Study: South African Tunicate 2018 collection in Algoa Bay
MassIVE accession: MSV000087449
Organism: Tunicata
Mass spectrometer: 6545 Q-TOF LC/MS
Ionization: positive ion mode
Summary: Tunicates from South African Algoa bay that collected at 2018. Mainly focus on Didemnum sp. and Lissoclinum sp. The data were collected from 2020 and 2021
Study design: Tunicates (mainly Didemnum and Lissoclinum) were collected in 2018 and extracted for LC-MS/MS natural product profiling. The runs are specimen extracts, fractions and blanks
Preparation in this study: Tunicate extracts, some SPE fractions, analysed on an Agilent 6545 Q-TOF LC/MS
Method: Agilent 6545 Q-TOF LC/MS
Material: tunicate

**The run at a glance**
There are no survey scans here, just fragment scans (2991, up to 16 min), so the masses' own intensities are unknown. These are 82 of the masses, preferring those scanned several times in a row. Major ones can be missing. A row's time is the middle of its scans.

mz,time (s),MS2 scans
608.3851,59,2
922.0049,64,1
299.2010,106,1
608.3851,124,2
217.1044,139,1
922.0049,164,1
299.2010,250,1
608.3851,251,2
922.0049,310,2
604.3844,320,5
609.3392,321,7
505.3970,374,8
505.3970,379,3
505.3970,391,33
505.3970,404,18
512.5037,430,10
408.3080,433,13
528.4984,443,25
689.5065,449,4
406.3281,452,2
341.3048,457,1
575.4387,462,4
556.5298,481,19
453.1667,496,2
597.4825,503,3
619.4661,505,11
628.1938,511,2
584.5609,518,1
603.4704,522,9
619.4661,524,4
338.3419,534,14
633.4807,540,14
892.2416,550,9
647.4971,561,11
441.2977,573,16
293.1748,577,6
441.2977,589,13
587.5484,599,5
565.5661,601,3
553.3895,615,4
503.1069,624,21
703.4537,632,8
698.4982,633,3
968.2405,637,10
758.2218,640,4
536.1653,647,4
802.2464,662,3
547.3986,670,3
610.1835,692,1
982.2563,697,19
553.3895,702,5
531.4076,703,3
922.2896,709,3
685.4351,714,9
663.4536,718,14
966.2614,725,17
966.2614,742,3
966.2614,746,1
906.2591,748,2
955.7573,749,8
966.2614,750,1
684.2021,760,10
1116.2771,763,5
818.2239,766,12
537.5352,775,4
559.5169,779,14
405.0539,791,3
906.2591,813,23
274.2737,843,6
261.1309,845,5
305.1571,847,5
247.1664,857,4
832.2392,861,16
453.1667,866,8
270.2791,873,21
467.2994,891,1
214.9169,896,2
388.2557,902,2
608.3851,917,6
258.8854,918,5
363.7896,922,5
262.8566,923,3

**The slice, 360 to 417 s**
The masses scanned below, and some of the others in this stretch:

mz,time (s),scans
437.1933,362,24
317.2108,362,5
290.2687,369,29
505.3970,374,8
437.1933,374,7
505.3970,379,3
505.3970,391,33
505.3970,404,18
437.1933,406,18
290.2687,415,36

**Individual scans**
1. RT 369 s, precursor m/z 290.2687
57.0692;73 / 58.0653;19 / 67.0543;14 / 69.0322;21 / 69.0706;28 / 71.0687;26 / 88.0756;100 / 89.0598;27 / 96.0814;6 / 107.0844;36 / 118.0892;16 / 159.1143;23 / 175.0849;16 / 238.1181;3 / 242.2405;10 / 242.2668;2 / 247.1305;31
The ion is C16H36NO3+. Estimated probability 0.91.

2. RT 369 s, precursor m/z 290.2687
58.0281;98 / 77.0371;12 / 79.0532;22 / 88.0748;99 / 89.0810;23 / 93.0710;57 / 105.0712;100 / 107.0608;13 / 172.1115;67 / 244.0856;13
Ion formula probably C16H36NO3+.

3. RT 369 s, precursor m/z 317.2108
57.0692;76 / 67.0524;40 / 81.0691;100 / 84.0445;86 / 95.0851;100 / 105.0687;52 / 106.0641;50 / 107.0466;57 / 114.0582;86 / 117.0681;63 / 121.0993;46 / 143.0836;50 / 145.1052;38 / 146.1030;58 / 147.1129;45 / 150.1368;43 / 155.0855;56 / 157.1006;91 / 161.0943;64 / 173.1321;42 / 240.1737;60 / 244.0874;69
Assigned product ions: 173.1321 C13H17+, 157.1006 C12H13+, 155.0855 C12H11+, 95.0851 C7H11+, 81.0691 C6H9+, 57.0692 C4H9+. The ion is C20H29O3+. Much of the strong signal is not assigned to this ion.

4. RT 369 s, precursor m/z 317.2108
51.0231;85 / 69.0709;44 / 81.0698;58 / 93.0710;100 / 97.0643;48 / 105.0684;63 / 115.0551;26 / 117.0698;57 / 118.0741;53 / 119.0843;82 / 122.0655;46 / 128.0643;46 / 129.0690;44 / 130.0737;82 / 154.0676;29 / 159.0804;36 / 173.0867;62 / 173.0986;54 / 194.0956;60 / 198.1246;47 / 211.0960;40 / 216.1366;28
The ion is C20H29O3+.

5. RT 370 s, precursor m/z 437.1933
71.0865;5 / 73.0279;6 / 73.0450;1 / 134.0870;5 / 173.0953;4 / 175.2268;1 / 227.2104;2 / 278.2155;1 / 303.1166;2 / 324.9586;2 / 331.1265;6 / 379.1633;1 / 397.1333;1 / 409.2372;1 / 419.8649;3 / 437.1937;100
Ion formula probably C24H30NaO6+. This scan alone may not settle the call.

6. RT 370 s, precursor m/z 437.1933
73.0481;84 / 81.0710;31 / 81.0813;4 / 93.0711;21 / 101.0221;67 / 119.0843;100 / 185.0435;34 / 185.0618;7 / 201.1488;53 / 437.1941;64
Ion formula probably C24H30NaO6+. This scan alone may not settle the call.

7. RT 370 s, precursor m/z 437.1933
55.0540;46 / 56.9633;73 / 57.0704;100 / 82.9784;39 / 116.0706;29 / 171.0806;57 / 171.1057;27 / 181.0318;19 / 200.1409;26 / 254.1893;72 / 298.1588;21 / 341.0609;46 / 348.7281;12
Ion formula probably C24H30NaO6+. This scan alone may not settle the call.

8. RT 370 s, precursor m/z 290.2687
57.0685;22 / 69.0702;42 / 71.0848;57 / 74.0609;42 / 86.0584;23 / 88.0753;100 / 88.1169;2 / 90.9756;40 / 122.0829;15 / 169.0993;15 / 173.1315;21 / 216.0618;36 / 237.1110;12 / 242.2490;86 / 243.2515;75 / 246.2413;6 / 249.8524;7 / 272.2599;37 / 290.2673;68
Assigned ions: 242.2490 C15H32NO+, 88.0753 C4H10NO+. Likely formula C16H35NO3 ([M+H]+, ion C16H36NO3+). Estimated probability 0.81.

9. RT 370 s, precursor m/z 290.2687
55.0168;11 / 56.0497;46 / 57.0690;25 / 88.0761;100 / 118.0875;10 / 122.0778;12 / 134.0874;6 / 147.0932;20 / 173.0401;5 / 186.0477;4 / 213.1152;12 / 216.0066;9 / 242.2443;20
Ion formula probably C16H36NO3+. This scan alone may not settle the call. Estimated probability 0.90.
Candidates for C16H32O3 [M+NH4]+, with the chance of each: 24% 16-hydroxypalmitic acid, O=C(O)CCCCCCCCCCCCCCCO; 3% hydroxyhexadecanoate, CCCCCCCCCCCCCCC(O)C(=O)O; 73% something else

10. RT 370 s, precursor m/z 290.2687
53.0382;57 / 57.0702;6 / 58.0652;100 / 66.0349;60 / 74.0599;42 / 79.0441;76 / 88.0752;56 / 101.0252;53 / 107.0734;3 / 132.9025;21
Fragments: 88.0752 C4H10NO+, 58.0652 C3H8N+, 53.0382 C4H5+. Ion formula probably C16H36NO3+. Estimated probability 0.66.

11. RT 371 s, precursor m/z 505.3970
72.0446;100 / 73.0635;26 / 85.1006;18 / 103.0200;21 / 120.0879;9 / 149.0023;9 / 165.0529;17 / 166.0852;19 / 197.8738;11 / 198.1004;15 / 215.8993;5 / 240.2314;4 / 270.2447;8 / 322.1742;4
By mass alone: 85.1006 C6H13+, 72.0446 C3H6NO+. No formula scored well. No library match.

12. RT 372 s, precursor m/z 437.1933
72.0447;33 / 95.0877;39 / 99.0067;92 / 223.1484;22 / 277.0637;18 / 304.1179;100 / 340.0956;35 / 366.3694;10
Ion formula probably C24H30NaO6+. This scan alone may not settle the call. Much of the strong signal is not assigned to this ion.

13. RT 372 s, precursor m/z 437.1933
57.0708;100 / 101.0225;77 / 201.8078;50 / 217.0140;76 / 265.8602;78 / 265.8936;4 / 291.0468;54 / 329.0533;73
Ion formula probably C24H30NaO6+. This scan alone may not settle the call. Much of the strong signal is not assigned to this ion.

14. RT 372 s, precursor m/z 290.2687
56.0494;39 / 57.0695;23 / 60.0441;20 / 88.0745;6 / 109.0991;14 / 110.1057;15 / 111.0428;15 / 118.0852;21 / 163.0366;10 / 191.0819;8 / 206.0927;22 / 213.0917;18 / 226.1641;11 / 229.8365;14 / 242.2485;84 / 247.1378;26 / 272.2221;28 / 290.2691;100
Likely formula C16H35NO3 ([M+H]+, ion C16H36NO3+). This scan alone may not settle the call. Estimated probability 0.90.

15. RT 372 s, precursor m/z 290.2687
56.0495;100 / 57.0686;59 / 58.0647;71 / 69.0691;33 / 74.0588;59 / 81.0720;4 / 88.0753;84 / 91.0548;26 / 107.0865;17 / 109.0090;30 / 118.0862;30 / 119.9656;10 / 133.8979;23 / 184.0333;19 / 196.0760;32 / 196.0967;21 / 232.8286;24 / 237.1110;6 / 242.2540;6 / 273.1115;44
Ion formula probably C16H36NO3+. Estimated probability 0.89.
Candidates for C16H32O3 [M+NH4]+, with the chance of each: 28% 16-hydroxypalmitic acid, O=C(O)CCCCCCCCCCCCCCCO; 72% something else

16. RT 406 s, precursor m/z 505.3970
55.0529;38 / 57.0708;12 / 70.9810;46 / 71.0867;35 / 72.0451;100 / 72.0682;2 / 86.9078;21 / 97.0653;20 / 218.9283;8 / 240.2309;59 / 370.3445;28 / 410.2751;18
By mass alone: 97.0653 C6H9O+, 72.0451 C3H6NO+, 57.0708 C4H9+. No formula scored well. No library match.

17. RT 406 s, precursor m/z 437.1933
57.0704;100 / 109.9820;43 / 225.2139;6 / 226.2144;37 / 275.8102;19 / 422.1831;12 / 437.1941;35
Ion formula probably C24H30NaO6+. This scan alone may not settle the call.

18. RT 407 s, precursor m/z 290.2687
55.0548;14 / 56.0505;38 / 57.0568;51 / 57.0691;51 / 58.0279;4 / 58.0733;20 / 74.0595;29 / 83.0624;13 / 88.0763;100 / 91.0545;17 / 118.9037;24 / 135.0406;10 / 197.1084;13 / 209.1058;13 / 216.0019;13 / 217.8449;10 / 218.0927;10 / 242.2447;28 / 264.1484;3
Assigned product ions: 91.0545 C7H7+, 88.0763 C4H10NO+, 74.0595 C3H8NO+, 57.0691 C4H9+. Likely formula C16H35NO3 ([M+H]+, ion C16H36NO3+). Estimated probability 0.73.
Candidates, with the chance of each: 17% hydroxyhexadecanoate, CCCCCCCCCCCCCCC(O)C(=O)O as [M+NH4]+; 4% 3-[2-hydroxydodecyl(methyl)amino]propane-1,2-diol, CCCCCCCCCCC(O)CN(C)CC(O)CO as [M+H]+; 79% something else

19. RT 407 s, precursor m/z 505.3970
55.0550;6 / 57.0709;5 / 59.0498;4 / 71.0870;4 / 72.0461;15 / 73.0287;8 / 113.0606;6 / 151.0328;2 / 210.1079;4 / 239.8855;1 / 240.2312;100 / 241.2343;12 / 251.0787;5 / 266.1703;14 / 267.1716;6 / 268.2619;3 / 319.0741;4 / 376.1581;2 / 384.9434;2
By mass alone: 73.0287 C3H5O2+, 55.0550 C4H7+. No formula scored well. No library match.

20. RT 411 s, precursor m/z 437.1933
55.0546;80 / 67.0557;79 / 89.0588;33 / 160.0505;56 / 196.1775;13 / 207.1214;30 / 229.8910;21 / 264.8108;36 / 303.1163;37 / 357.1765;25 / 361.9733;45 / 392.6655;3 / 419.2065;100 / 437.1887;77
By mass alone: 89.0588 C4H9O2+, 55.0546 C4H7+. Commonly read as 89.0588 (polyethylene glycol unit), though other structures fit. No formula scored well. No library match.

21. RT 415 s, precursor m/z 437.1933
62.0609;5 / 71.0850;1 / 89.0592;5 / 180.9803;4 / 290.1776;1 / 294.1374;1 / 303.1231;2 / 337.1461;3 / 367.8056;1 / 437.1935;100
Ion formula probably C24H30NaO6+. This scan alone may not settle the call.

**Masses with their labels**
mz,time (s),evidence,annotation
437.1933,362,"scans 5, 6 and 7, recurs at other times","tentatively C24H30NaO6+ (perhaps background, or a peak's tail)"
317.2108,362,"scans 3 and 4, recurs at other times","probably C20H29O3+ (the spectrum may be mixed) (perhaps background, or a peak's tail)"
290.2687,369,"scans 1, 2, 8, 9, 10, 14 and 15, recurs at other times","probably C16H35NO3 [M+H]+ (perhaps background, or a peak's tail)"
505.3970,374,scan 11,not assigned
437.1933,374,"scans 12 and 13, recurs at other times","tentatively C24H30NaO6+ (the spectrum may be mixed) (perhaps background, or a peak's tail)"
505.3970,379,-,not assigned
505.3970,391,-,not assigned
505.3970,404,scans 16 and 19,not assigned
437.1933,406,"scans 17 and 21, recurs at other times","tentatively C24H30NaO6+ (perhaps background, or a peak's tail)"
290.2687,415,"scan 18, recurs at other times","probably C16H35NO3 [M+H]+ (perhaps background, or a peak's tail)"